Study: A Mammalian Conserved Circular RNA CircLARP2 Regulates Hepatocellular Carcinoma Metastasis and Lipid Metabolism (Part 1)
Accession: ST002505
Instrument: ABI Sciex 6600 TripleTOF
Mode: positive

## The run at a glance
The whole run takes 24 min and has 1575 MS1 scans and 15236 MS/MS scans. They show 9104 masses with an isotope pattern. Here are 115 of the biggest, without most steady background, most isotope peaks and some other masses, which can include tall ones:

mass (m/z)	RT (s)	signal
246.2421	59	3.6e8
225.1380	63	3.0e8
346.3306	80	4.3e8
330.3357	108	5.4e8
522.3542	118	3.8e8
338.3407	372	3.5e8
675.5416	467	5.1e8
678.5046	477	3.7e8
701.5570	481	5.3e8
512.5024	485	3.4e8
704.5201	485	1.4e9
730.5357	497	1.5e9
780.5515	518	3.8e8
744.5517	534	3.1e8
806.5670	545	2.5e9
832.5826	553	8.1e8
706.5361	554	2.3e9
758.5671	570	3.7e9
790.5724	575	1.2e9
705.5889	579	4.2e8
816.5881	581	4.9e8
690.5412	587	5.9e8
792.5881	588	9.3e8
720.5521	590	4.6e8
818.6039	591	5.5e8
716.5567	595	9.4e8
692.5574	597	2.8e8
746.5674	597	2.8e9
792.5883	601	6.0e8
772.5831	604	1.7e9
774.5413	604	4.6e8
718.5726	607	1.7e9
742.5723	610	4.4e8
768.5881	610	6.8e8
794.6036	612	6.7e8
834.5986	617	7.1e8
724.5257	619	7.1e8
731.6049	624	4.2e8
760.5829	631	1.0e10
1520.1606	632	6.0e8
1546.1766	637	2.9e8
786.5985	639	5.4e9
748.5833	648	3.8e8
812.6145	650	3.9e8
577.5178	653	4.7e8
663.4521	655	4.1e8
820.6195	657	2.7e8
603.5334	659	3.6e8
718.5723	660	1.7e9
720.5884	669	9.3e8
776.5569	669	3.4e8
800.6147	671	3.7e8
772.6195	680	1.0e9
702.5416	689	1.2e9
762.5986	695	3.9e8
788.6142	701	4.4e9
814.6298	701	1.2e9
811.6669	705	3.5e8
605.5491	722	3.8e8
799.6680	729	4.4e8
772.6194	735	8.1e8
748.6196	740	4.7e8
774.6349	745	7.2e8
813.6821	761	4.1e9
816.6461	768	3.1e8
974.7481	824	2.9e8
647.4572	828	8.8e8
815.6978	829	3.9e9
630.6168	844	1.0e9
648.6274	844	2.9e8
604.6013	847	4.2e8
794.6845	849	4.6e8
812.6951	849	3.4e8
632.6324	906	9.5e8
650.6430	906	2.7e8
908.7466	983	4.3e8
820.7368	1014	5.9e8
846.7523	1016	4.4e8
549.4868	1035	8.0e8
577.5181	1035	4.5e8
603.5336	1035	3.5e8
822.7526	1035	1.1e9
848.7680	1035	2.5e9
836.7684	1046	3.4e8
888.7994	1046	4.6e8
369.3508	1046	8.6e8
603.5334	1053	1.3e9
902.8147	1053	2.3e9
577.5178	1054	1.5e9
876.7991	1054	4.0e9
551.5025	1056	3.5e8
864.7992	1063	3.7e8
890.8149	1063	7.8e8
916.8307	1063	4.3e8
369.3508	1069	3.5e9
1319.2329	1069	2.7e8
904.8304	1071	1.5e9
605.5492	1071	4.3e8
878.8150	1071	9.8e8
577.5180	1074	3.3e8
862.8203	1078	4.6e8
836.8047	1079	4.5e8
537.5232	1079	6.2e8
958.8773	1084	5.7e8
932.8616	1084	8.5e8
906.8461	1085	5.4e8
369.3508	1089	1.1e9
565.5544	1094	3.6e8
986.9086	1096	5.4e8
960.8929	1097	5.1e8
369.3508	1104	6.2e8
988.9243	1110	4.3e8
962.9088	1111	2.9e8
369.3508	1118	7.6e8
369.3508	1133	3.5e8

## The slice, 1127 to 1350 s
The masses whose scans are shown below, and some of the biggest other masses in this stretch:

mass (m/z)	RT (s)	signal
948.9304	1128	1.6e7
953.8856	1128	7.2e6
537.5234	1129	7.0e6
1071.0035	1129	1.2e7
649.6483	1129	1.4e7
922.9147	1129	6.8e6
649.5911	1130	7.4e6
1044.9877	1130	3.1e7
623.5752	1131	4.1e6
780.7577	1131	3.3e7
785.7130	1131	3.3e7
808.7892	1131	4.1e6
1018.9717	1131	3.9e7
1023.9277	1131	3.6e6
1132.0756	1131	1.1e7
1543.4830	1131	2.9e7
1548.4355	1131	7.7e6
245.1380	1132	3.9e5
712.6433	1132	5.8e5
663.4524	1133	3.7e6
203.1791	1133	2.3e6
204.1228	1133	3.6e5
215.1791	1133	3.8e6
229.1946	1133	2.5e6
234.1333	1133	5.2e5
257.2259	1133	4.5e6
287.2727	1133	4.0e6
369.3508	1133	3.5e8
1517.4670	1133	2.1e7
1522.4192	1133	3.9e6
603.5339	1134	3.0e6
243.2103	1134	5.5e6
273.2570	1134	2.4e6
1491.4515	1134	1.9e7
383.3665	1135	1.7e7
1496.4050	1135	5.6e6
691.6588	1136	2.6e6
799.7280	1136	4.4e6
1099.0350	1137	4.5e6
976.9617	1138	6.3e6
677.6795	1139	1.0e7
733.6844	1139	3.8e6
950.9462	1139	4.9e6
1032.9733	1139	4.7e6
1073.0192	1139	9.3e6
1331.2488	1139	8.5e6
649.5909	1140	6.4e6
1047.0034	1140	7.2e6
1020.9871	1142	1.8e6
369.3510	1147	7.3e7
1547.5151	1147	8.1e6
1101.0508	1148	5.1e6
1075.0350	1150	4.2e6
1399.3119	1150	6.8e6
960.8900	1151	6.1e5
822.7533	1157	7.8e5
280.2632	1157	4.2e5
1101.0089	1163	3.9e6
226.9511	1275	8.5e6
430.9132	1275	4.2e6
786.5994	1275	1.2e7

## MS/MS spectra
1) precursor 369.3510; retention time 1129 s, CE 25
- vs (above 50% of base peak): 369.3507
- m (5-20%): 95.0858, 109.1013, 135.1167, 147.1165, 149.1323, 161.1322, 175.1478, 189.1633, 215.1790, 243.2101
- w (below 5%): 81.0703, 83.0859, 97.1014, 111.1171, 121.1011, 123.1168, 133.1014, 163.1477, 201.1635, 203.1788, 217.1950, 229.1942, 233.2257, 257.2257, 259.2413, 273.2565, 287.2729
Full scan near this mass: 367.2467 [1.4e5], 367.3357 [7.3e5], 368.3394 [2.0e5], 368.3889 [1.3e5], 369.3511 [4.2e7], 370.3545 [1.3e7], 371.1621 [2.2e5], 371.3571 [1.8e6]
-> Composition C27H45+; not identified further. Class: Steroids and steroid derivatives.
Assigned peaks: 81.0703 C6H9+ | 83.0859 C6H11+ | 95.0858 C7H11+ | 97.1014 C7H13+ | 109.1013 C8H13+ | 111.1171 C8H15+ | 121.1011 C9H13+ | 123.1168 C9H15+ | 133.1014 C10H13+ | 135.1167 C10H15+ | 147.1165 C11H15+ | 149.1323 C11H17+ | 161.1322 C12H17+ | 163.1477 C12H19+ | 175.1478 C13H19+ (C14H26 lost) | 189.1633 C14H21+ (C13H24 lost) | 201.1635 C15H21+ (C12H24 lost) | 203.1788 C15H23+ (C12H22 lost) | 215.1790 C16H23+ (C11H22 lost) | 217.1950 C16H25+ (C11H20 lost) | 233.2257 C17H29+ (C10H16 lost) | 243.2101 C18H27+ (C9H18 lost) | 257.2257 C19H29+ (C8H16 lost) | 259.2413 C19H31+ (C8H14 lost) | 287.2729 C21H35+ (C6H10 lost) | 369.3507 precursor

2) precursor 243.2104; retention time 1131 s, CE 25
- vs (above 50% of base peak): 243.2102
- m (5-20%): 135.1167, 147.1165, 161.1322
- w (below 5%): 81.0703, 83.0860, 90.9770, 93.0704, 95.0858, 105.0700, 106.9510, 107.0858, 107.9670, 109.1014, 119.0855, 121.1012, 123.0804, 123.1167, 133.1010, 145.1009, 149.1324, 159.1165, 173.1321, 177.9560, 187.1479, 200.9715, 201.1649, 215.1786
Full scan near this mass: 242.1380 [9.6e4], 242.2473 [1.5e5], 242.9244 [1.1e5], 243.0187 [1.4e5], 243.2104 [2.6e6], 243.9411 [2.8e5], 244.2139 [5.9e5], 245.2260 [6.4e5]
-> Comes out with scan 1, whose fragments include this mass, so it may be a piece broken off in the ion source. Going by this scan only: Composition C18H27+; not identified further.
Assigned peaks: 81.0703 C6H9+ (C12H18 lost) | 83.0860 C6H11+ (C12H16 lost) | 93.0704 C7H9+ (C11H18 lost) | 95.0858 C7H11+ (C11H16 lost) | 105.0700 C8H9+ (C10H18 lost) | 107.0858 C8H11+ (C10H16 lost) | 109.1014 C8H13+ (C10H14 lost) | 119.0855 C9H11+ (C9H16 lost) | 121.1012 C9H13+ (C9H14 lost) | 123.1167 C9H15+ (C9H12 lost) | 133.1010 C10H13+ (C8H14 lost) | 135.1167 C10H15+ (C8H12 lost) | 145.1009 C11H13+ (C7H14 lost) | 147.1165 C11H15+ (C7H12 lost) | 149.1324 C11H17+ (C7H10 lost) | 159.1165 C12H15+ (C6H12 lost) | 161.1322 C12H17+ (C6H10 lost) | 173.1321 C13H17+ (C5H10 lost) | 187.1479 C14H19+ (C4H8 lost) | 201.1649 C15H21+ (C3H6 lost) | 243.2102 precursor

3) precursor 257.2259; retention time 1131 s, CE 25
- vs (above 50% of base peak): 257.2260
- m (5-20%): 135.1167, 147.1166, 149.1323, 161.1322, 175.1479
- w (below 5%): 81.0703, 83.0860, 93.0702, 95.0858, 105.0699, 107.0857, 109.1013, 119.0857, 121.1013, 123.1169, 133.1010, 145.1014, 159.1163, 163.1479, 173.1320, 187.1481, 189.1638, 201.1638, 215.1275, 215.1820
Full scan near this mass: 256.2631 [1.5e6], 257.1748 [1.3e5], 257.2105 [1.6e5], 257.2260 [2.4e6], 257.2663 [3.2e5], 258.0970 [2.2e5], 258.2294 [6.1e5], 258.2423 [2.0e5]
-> Composition C19H29+; not identified further. Class: Steroids and steroid derivatives.
Assigned peaks: 81.0703 C6H9+ (C13H20 lost) | 83.0860 C6H11+ (C13H18 lost) | 93.0702 C7H9+ (C12H20 lost) | 95.0858 C7H11+ (C12H18 lost) | 105.0699 C8H9+ (C11H20 lost) | 107.0857 C8H11+ (C11H18 lost) | 109.1013 C8H13+ (C11H16 lost) | 119.0857 C9H11+ (C10H18 lost) | 121.1013 C9H13+ (C10H16 lost) | 123.1169 C9H15+ (C10H14 lost) | 133.1010 C10H13+ (C9H16 lost) | 135.1167 C10H15+ (C9H14 lost) | 145.1014 C11H13+ (C8H16 lost) | 147.1166 C11H15+ (C8H14 lost) | 149.1323 C11H17+ (C8H12 lost) | 159.1163 C12H15+ (C7H14 lost) | 161.1322 C12H17+ (C7H12 lost) | 163.1479 C12H19+ (C7H10 lost) | 173.1320 C13H17+ (C6H12 lost) | 175.1479 C13H19+ (C6H10 lost) | 187.1481 C14H19+ (C5H10 lost) | 189.1638 C14H21+ (C5H8 lost) | 201.1638 C15H21+ (C4H8 lost) | 257.2260 precursor

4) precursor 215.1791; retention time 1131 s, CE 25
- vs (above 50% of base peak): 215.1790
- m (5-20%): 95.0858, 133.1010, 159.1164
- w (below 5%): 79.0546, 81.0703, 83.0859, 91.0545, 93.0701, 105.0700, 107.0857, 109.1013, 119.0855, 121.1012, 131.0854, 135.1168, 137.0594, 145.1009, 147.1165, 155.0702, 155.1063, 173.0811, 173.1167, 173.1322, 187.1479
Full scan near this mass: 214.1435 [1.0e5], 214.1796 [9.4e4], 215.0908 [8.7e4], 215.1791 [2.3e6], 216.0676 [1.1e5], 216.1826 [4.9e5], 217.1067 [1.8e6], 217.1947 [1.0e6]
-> Elutes with scan 1, which has this ion among its fragments, so it may be a piece formed before the scan. Going by this scan only: Composition C16H23+; not identified further.
Assigned peaks: 79.0546 C6H7+ (C10H16 lost) | 81.0703 C6H9+ (C10H14 lost) | 83.0859 C6H11+ (C10H12 lost) | 91.0545 C7H7+ (C9H16 lost) | 93.0701 C7H9+ (C9H14 lost) | 95.0858 C7H11+ (C9H12 lost) | 105.0700 C8H9+ (C8H14 lost) | 107.0857 C8H11+ (C8H12 lost) | 109.1013 C8H13+ (C8H10 lost) | 119.0855 C9H11+ (C7H12 lost) | 121.1012 C9H13+ (C7H10 lost) | 131.0854 C10H11+ (C6H12 lost) | 133.1010 C10H13+ (C6H10 lost) | 135.1168 C10H15+ (C6H8 lost) | 145.1009 C11H13+ (C5H10 lost) | 147.1165 C11H15+ (C5H8 lost) | 159.1164 C12H15+ (C4H8 lost) | 173.1322 C13H17+ (C3H6 lost) | 187.1479 C14H19+ (C2H4 lost) | 215.1790 precursor

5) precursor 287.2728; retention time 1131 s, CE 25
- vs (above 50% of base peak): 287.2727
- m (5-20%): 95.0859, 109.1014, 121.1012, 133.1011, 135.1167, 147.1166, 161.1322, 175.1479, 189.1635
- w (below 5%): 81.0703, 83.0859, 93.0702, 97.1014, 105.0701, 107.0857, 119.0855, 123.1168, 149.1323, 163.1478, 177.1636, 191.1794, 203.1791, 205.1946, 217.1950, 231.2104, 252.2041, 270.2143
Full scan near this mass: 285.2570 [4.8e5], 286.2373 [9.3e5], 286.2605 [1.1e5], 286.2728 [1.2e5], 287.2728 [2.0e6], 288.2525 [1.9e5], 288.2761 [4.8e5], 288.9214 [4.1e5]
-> Elutes with scan 1, which has this ion among its fragments, so it may be a piece broken off in the ion source. From this scan alone: Composition C21H35+; not identified further.
Assigned peaks: 81.0703 C6H9+ | 83.0859 C6H11+ | 93.0702 C7H9+ (C14H26 lost) | 95.0859 C7H11+ (C14H24 lost) | 97.1014 C7H13+ (C14H22 lost) | 105.0701 C8H9+ (C13H26 lost) | 107.0857 C8H11+ (C13H24 lost) | 109.1014 C8H13+ (C13H22 lost) | 119.0855 C9H11+ (C12H24 lost) | 121.1012 C9H13+ (C12H22 lost) | 123.1168 C9H15+ (C12H20 lost) | 133.1011 C10H13+ (C11H22 lost) | 135.1167 C10H15+ (C11H20 lost) | 147.1166 C11H15+ (C10H20 lost) | 149.1323 C11H17+ (C10H18 lost) | 161.1322 C12H17+ (C9H18 lost) | 163.1478 C12H19+ (C9H16 lost) | 175.1479 C13H19+ (C8H16 lost) | 177.1636 C13H21+ (C8H14 lost) | 189.1635 C14H21+ (C7H14 lost) | 191.1794 C14H23+ (C7H12 lost) | 203.1791 C15H23+ (C6H12 lost) | 205.1946 C15H25+ (C6H10 lost) | 217.1950 C16H25+ (C5H10 lost) | 231.2104 C17H27+ (C4H8 lost) | 287.2727 precursor

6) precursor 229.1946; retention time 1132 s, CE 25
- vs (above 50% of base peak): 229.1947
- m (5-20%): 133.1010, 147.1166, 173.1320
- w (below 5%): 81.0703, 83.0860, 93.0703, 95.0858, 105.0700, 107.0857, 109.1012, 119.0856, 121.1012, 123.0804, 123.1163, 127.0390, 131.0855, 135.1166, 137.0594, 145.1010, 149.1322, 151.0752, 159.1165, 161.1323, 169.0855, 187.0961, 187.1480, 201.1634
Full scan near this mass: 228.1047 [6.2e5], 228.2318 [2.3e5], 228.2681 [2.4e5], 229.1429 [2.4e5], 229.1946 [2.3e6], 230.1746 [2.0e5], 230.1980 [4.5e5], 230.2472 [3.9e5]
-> Composition C17H25+; not identified further.
Assigned peaks: 81.0703 C6H9+ (C11H16 lost) | 83.0860 C6H11+ (C11H14 lost) | 93.0703 C7H9+ (C10H16 lost) | 95.0858 C7H11+ (C10H14 lost) | 105.0700 C8H9+ (C9H16 lost) | 107.0857 C8H11+ (C9H14 lost) | 109.1012 C8H13+ (C9H12 lost) | 119.0856 C9H11+ (C8H14 lost) | 121.1012 C9H13+ (C8H12 lost) | 123.1163 C9H15+ (C8H10 lost) | 131.0855 C10H11+ (C7H14 lost) | 133.1010 C10H13+ (C7H12 lost) | 135.1166 C10H15+ (C7H10 lost) | 145.1010 C11H13+ (C6H12 lost) | 147.1166 C11H15+ (C6H10 lost) | 149.1322 C11H17+ (C6H8 lost) | 159.1165 C12H15+ (C5H10 lost) | 161.1323 C12H17+ (C5H8 lost) | 173.1320 C13H17+ (C4H8 lost) | 187.1480 C14H19+ (C3H6 lost) | 201.1634 C15H21+ (C2H4 lost) | 229.1947 precursor

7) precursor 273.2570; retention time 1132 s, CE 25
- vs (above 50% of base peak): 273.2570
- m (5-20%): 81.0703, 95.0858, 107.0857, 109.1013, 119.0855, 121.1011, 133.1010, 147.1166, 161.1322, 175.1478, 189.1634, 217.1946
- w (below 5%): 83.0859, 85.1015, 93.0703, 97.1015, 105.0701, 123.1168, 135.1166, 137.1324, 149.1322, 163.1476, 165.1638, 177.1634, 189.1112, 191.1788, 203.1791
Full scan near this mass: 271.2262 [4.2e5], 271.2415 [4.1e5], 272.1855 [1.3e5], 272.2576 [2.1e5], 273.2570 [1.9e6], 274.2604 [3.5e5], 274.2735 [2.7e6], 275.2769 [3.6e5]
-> Composition C20H33+; not identified further.
Assigned peaks: 81.0703 C6H9+ (C14H24 lost) | 83.0859 C6H11+ (C14H22 lost) | 85.1015 C6H13+ (C14H20 lost) | 93.0703 C7H9+ (C13H24 lost) | 95.0858 C7H11+ (C13H22 lost) | 97.1015 C7H13+ (C13H20 lost) | 105.0701 C8H9+ (C12H24 lost) | 107.0857 C8H11+ (C12H22 lost) | 109.1013 C8H13+ (C12H20 lost) | 119.0855 C9H11+ (C11H22 lost) | 121.1011 C9H13+ (C11H20 lost) | 123.1168 C9H15+ (C11H18 lost) | 133.1010 C10H13+ (C10H20 lost) | 135.1166 C10H15+ (C10H18 lost) | 137.1324 C10H17+ (C10H16 lost) | 147.1166 C11H15+ (C9H18 lost) | 149.1322 C11H17+ (C9H16 lost) | 161.1322 C12H17+ (C8H16 lost) | 163.1476 C12H19+ (C8H14 lost) | 165.1638 C12H21+ (C8H12 lost) | 175.1478 C13H19+ (C7H14 lost) | 177.1634 C13H21+ (C7H12 lost) | 189.1634 C14H21+ (C6H12 lost) | 191.1788 C14H23+ (C6H10 lost) | 203.1791 C15H23+ (C5H10 lost) | 217.1946 C16H25+ (C4H8 lost) | 273.2570 precursor

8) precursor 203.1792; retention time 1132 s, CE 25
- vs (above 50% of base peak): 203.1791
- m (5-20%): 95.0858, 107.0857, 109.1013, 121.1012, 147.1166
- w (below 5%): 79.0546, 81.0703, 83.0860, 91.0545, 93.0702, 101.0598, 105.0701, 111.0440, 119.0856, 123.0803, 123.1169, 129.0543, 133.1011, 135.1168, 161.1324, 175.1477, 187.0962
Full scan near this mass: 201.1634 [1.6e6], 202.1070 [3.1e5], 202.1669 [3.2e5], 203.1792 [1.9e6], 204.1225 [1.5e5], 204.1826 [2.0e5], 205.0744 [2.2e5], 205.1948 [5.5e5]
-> Composition C15H23+; not identified further.
Assigned peaks: 79.0546 C6H7+ (C9H16 lost) | 81.0703 C6H9+ (C9H14 lost) | 83.0860 C6H11+ (C9H12 lost) | 91.0545 C7H7+ (C8H16 lost) | 93.0702 C7H9+ (C8H14 lost) | 95.0858 C7H11+ (C8H12 lost) | 105.0701 C8H9+ (C7H14 lost) | 107.0857 C8H11+ (C7H12 lost) | 109.1013 C8H13+ (C7H10 lost) | 119.0856 C9H11+ (C6H12 lost) | 121.1012 C9H13+ (C6H10 lost) | 123.1169 C9H15+ (C6H8 lost) | 133.1011 C10H13+ (C5H10 lost) | 135.1168 C10H15+ (C5H8 lost) | 147.1166 C11H15+ (C4H8 lost) | 161.1324 C12H17+ (C3H6 lost) | 175.1477 C13H19+ (C2H4 lost) | 203.1791 precursor

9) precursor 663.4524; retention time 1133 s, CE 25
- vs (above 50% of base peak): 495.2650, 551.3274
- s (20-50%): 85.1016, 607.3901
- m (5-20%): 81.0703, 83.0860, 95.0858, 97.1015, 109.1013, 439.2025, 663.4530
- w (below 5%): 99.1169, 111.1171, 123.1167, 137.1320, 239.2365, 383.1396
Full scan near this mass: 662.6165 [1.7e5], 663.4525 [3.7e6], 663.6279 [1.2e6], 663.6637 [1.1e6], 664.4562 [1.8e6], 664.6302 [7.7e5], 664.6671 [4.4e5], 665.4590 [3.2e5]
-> C42H63O4P, seen as [M+H]+. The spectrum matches Tris(2,4-di-tert-butylphenyl)phosphate, CC(C)(C)c1ccc(OP(=O)(Oc2ccc(C(C)(C)C)cc2C(C)(C)C)Oc2ccc(C(C)(C)C)cc2C(C)(C)C)c(C(C)(C)C)c1 (MSI level 2).
Assigned peaks: 439.2025 C26H32O4P+ | 495.2650 C30H40O4P+ (C12H24 lost) | 551.3274 C34H48O4P+ (C8H16 lost) | 607.3901 C38H56O4P+ (C4H8 lost) | 663.4530 precursor

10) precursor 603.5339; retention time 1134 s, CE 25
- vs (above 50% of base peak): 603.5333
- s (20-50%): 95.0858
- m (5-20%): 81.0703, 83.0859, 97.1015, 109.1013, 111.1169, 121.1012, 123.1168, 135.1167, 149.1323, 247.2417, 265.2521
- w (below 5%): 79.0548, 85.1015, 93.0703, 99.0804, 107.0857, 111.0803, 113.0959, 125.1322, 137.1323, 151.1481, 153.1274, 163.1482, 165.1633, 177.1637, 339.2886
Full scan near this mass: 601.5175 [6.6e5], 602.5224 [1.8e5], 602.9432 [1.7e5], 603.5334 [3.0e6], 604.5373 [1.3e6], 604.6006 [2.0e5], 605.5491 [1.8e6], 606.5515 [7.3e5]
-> Composition C39H71O4+; not identified further.
Assigned peaks: 79.0548 C6H7+ | 81.0703 C6H9+ | 83.0859 C6H11+ | 85.1015 C6H13+ | 93.0703 C7H9+ | 95.0858 C7H11+ | 97.1015 C7H13+ | 99.0804 C6H11O+ | 107.0857 C8H11+ | 109.1013 C8H13+ | 111.0803 C7H11O+ | 111.1169 C8H15+ | 113.0959 C7H13O+ | 121.1012 C9H13+ | 123.1168 C9H15+ | 125.1322 C9H17+ | 135.1167 C10H15+ | 137.1323 C10H17+ | 149.1323 C11H17+ | 151.1481 C11H19+ | 153.1274 C10H17O+ | 163.1482 C12H19+ | 165.1633 C12H21+ | 177.1637 C13H21+ | 247.2417 C18H31+ | 265.2521 C18H33O+ | 339.2886 C21H39O3+ | 603.5333 precursor

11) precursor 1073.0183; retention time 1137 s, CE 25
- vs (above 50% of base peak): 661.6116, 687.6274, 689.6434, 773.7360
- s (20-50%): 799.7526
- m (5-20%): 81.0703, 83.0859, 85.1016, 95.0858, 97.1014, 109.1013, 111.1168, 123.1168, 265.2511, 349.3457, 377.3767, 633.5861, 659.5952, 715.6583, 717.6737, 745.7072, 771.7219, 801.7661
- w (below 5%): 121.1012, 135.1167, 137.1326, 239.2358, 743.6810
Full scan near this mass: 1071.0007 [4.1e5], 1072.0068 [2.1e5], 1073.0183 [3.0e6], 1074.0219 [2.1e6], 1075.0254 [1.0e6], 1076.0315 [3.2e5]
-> Tentative composition C69H134NO6+.
Assigned peaks: 81.0703 C6H9+ | 83.0859 C6H11+ | 85.1016 C6H13+ | 95.0858 C7H11+ | 97.1014 C7H13+ | 109.1013 C8H13+ | 111.1168 C8H15+ | 121.1012 C9H13+ | 123.1168 C9H15+ | 135.1167 C10H15+ | 137.1326 C10H17+ | 349.3457 C24H45O+ | 661.6116 C43H81O4+ | 687.6274 C45H83O4+ | 689.6434 C45H85O4+ | 715.6583 C47H87O4+ | 745.7072 C49H93O4+ | 771.7219 C51H95O4+ | 799.7526 C53H99O4+

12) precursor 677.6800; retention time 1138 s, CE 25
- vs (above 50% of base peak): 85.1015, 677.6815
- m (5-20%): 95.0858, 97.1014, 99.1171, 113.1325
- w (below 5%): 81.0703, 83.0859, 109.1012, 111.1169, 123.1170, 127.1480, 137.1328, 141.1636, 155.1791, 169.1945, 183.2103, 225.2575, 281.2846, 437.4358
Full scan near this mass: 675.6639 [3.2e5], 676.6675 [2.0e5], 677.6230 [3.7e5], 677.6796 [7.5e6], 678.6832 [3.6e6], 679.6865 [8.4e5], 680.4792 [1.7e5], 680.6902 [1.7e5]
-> The ion is best explained as C45H89O3+.
Assigned peaks: 81.0703 C6H9+ | 83.0859 C6H11+ | 85.1015 C6H13+ | 95.0858 C7H11+ | 97.1014 C7H13+ | 99.1171 C7H15+ | 109.1012 C8H13+ | 111.1169 C8H15+ | 113.1325 C8H17+ | 127.1480 C9H19+ | 141.1636 C10H21+ | 155.1791 C11H23+ | 169.1945 C12H25+ | 677.6815 precursor

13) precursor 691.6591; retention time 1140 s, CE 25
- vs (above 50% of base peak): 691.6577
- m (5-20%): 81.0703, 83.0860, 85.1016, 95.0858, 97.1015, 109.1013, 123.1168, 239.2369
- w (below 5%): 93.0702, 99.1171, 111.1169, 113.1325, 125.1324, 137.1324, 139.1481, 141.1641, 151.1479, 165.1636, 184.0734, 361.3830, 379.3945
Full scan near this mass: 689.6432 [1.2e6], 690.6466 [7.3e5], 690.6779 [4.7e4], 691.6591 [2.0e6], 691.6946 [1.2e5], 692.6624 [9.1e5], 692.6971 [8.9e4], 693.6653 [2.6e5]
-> The ion is best explained as C45H87O4+.
Assigned peaks: 81.0703 C6H9+ | 83.0860 C6H11+ | 85.1016 C6H13+ | 95.0858 C7H11+ | 97.1015 C7H13+ | 99.1171 C7H15+ | 109.1013 C8H13+ | 111.1169 C8H15+ | 113.1325 C8H17+ | 123.1168 C9H15+ | 125.1324 C9H17+ | 137.1324 C10H17+ | 139.1481 C10H19+ | 151.1479 C11H19+ | 165.1636 C12H21+ | 239.2369 C16H31O+ | 379.3945 C26H51O+ | 691.6577 precursor

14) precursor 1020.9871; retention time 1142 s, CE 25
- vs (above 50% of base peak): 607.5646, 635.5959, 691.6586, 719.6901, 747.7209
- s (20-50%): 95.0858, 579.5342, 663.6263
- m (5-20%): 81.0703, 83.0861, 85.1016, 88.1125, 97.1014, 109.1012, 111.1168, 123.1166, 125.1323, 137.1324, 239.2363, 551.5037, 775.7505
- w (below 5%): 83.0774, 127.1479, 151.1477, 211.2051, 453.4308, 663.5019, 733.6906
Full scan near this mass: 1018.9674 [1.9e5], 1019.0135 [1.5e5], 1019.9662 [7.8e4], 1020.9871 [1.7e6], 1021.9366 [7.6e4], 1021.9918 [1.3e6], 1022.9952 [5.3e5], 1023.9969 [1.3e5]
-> [M+NH4]+ of TG 62:0, C65H126O6 (rule-based lipid annotation). Sum composition; the individual chains are not resolved.
Assigned peaks: 81.0703 C6H9+ | 83.0861 C6H11+ | 85.1016 C6H13+ | 88.1125 C5H14N+ | 95.0858 C7H11+ | 97.1014 C7H13+ | 109.1012 C8H13+ | 111.1168 C8H15+ | 123.1166 C9H15+ | 125.1323 C9H17+ | 137.1324 C10H17+ | 239.2363 C16H31O+ | 579.5342 C37H71O4+ | 607.5646 C39H75O4+ | 635.5959 C41H79O4+ | 691.6586 C45H87O4+ | 719.6901 C47H91O4+ | 747.7209 C49H95O4+

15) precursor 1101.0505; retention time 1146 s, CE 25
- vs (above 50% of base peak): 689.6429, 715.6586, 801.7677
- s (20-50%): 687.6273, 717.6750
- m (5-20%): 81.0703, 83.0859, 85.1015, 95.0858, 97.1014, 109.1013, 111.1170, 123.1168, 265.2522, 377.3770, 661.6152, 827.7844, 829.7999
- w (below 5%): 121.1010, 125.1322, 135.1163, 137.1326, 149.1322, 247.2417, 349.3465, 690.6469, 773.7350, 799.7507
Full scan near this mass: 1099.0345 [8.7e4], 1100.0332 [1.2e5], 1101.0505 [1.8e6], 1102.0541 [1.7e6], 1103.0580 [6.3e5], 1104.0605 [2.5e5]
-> Tentative composition C71H138NO6+.
Assigned peaks: 81.0703 C6H9+ | 83.0859 C6H11+ | 85.1015 C6H13+ | 95.0858 C7H11+ | 97.1014 C7H13+ | 109.1013 C8H13+ | 111.1170 C8H15+ | 121.1010 C9H13+ | 123.1168 C9H15+ | 135.1163 C10H15+ | 265.2522 C18H33O+ | 377.3770 C26H49O+ | 661.6152 C43H81O4+ | 687.6273 C45H83O4+ | 689.6429 C45H85O4+ | 715.6586 C47H87O4+ | 717.6750 C47H89O4+ | 801.7677 C53H101O4+ | 827.7844 C55H103O4+ | 829.7999 C55H105O4+

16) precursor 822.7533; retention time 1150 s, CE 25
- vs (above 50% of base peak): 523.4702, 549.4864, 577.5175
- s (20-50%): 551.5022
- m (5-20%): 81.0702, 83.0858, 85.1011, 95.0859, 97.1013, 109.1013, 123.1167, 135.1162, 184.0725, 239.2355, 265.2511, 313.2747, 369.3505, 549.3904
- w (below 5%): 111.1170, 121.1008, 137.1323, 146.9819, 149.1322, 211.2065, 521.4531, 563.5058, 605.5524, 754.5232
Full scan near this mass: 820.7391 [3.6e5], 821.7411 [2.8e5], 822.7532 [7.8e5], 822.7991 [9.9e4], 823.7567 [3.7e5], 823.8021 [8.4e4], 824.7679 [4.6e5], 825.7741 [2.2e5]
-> triacylglycerol; TG 48:1; C51H96O6; [M+NH4]+. Sum composition; the individual chains are not resolved.
Assigned peaks: 81.0702 C6H9+ | 83.0858 C6H11+ | 85.1011 C6H13+ | 95.0859 C7H11+ | 97.1013 C7H13+ | 109.1013 C8H13+ | 121.1008 C9H13+ | 123.1167 C9H15+ | 135.1162 C10H15+ | 149.1322 C11H17+ | 211.2065 C14H27O+ | 313.2747 C19H37O3+ | 551.5022 C35H67O4+

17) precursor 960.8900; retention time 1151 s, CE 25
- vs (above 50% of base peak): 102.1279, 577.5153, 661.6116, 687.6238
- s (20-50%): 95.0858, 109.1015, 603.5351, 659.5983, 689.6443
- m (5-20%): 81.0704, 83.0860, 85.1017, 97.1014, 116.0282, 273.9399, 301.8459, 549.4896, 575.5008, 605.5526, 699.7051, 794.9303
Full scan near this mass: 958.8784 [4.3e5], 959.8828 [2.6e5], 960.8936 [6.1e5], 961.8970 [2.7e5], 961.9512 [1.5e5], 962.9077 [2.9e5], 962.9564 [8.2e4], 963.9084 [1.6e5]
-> Composition C61H118NO6+; not identified further. Class: Glycerolipids.
Assigned peaks: 81.0704 C6H9+ | 83.0860 C6H11+ | 85.1017 C6H13+ | 95.0858 C7H11+ | 97.1014 C7H13+ | 109.1015 C8H13+ | 549.4896 C35H65O4+ | 603.5351 C39H71O4+ | 605.5526 C39H73O4+ | 659.5983 C43H79O4+ | 661.6116 C43H81O4+ | 689.6443 C45H85O4+

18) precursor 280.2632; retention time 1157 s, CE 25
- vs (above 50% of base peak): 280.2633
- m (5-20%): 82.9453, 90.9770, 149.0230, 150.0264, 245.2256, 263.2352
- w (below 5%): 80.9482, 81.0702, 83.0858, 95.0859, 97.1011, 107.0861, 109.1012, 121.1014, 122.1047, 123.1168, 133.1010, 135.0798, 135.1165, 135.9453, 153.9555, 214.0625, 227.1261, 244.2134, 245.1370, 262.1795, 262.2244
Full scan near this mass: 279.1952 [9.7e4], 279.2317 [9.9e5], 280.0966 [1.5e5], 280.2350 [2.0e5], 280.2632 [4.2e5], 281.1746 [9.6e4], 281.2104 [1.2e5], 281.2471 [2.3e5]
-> Tentative composition C18H34NO+. The call may need more than this one scan. The spectrum may be mixed.

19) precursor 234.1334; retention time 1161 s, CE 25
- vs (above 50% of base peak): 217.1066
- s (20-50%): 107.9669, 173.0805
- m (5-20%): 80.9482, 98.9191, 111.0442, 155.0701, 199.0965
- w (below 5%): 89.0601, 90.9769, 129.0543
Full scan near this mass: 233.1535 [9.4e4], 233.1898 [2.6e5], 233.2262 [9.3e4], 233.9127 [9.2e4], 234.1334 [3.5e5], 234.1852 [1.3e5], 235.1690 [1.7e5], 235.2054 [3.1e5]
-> Composition C10H20NO5+; not identified further.
Assigned peaks: 111.0442 C6H7O2+ | 155.0701 C8H11O3+ | 173.0805 C8H13O4+ (C2H7NO lost) | 199.0965 C10H15O4+ (H2O + NH3 lost) | 217.1066 C10H17O5+ (NH3 lost)

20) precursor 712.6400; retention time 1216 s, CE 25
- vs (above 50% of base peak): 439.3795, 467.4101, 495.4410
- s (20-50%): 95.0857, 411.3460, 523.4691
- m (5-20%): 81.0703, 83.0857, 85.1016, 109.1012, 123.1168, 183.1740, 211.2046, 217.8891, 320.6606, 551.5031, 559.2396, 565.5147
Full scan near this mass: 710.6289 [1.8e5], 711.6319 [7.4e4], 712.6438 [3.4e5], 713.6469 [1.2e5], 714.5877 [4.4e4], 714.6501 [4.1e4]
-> Tentative composition C43H86NO6+.
Assigned peaks: 81.0703 C6H9+ | 83.0857 C6H11+ | 85.1016 C6H13+ | 95.0857 C7H11+ | 109.1012 C8H13+ | 123.1168 C9H15+ | 183.1740 C12H23O+ | 411.3460 C25H47O4+ | 439.3795 C27H51O4+ | 467.4101 C29H55O4+ | 495.4410 C31H59O4+ | 551.5031 C35H67O4+ (C8H19NO2 lost)

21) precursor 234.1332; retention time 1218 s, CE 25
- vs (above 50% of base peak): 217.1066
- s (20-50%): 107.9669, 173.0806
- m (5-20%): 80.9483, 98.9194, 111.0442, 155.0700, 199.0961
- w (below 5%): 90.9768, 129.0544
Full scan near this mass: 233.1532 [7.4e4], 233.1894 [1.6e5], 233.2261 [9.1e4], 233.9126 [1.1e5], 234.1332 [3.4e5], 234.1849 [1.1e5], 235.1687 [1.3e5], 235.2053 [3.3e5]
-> Composition C10H20NO5+; not identified further.
Assigned peaks: 111.0442 C6H7O2+ | 155.0700 C8H11O3+ | 173.0806 C8H13O4+ (C2H7NO lost) | 199.0961 C10H15O4+ (H2O + NH3 lost) | 217.1066 C10H17O5+ (NH3 lost)

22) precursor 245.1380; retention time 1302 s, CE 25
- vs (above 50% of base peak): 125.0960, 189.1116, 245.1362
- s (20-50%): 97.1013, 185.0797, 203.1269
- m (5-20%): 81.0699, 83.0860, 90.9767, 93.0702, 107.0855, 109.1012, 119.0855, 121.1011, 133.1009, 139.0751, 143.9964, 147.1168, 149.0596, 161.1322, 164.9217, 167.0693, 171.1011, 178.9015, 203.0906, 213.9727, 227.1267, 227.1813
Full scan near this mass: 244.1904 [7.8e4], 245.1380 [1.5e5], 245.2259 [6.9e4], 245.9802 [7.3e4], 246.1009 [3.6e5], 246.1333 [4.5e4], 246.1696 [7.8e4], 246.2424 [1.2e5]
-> Fragments with one fitting formula: 125.0960 C8H13O+, 121.1011 C9H13+, 109.1012 C8H13+, 107.0855 C8H11+, 97.1013 C7H13+, 93.0702 C7H9+, 83.0860 C6H11+, 81.0699 C6H9+. The spectrum may be mixed.

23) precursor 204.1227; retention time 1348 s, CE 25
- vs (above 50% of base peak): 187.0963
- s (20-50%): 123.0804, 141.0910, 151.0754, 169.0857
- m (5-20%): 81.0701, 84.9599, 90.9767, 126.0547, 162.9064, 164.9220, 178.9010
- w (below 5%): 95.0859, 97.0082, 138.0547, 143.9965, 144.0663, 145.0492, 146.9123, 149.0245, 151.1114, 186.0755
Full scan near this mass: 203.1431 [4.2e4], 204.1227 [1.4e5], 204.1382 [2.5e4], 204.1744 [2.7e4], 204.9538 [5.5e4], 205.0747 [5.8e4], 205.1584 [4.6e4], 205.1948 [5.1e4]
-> Composition C9H18NO4+; not identified further.
Assigned peaks: 81.0701 C6H9+ (C3H9NO4 lost) | 95.0859 C7H11+ (C2H7NO4 lost) | 123.0804 C8H11O+ | 141.0910 C8H13O2+ (CH5NO2 lost) | 151.0754 C9H11O2+ (2 H2O + NH3 lost) | 169.0857 C9H13O3+ (H2O + NH3 lost) | 187.0963 C9H15O4+ (NH3 lost)

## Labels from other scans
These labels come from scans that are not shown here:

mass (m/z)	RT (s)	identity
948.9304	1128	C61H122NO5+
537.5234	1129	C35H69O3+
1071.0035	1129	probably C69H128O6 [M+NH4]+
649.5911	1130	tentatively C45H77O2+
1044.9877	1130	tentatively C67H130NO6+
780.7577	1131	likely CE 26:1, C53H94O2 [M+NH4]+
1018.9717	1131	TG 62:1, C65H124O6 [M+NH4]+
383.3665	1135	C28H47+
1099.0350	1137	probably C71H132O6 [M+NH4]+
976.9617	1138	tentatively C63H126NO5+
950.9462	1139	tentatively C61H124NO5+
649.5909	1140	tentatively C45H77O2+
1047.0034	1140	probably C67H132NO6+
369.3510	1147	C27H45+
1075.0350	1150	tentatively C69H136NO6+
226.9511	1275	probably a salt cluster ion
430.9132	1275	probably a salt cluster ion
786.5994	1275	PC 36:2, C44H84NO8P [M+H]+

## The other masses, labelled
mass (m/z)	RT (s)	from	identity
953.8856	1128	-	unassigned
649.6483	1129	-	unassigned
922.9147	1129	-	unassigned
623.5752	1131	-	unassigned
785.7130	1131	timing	probably [M+Na]+ of the molecule that gives 780.7577 (likely CE 26:1)
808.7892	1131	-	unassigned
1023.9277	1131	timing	probably [M+Na]+ of the molecule that gives 1018.9717 (TG 62:1)
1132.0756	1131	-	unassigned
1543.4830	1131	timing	probably [2M+NH4]+ of the molecule that gives 780.7577 (likely CE 26:1)
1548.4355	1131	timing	probably [2M+Na]+ of the molecule that gives 780.7577 (likely CE 26:1)
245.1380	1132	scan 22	unassigned
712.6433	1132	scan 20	tentatively C43H86NO6+
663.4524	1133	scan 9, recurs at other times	putatively Tris(2,4-di-tert-butylphenyl)phosphate, C42H63O4P [M+H]+, usually a lab contaminant (perhaps background, or a peak's tail)
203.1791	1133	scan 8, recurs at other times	C15H23+ (perhaps background, or a peak's tail)
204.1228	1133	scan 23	C9H18NO4+
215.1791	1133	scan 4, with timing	C16H23+, probably an in-source fragment of the molecule that gives 369.3508 (C27H45+)
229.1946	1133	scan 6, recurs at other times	C17H25+ (perhaps background, or a peak's tail)
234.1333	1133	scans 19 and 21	C10H20NO5+
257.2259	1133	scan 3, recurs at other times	C19H29+ (perhaps background, or a peak's tail)
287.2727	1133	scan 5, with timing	C21H35+, probably an in-source fragment of the molecule that gives 369.3508 (C27H45+)
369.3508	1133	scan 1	C27H45+
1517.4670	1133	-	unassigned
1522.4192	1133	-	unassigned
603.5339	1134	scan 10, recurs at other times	C39H71O4+ (perhaps background, or a peak's tail)
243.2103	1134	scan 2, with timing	C18H27+, probably an in-source fragment of the molecule that gives 369.3508 (C27H45+)
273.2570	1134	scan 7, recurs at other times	C20H33+ (perhaps background, or a peak's tail)
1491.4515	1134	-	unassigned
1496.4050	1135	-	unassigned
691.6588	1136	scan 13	C45H87O4+
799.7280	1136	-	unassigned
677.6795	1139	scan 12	C45H89O3+
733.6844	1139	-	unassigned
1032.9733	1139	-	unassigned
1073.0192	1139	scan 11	tentatively C69H134NO6+
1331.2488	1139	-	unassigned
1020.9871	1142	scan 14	TG 62:0, C65H126O6 [M+NH4]+
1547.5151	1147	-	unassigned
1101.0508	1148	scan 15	tentatively C71H138NO6+
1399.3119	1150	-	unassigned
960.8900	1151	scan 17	C61H118NO6+
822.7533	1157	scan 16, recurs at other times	TG 48:1, C51H96O6 [M+NH4]+ (perhaps background, or a peak's tail)
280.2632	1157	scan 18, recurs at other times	tentatively C18H34NO+ (the spectrum may be mixed) (perhaps background, or a peak's tail)
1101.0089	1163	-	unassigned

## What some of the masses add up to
- At 1131 s, 2 masses probably come from one molecule, TG 62:1 (C65H124O6): 1018.9717 [M+NH4]+ and 1023.9277 [M+Na]+.
- At 1131 s, 4 masses probably come from one molecule, likely CE 26:1 (C53H94O2): 780.7577 [M+NH4]+, 785.7130 [M+Na]+, 1548.4355 [2M+Na]+ and 1543.4830 [2M+NH4]+.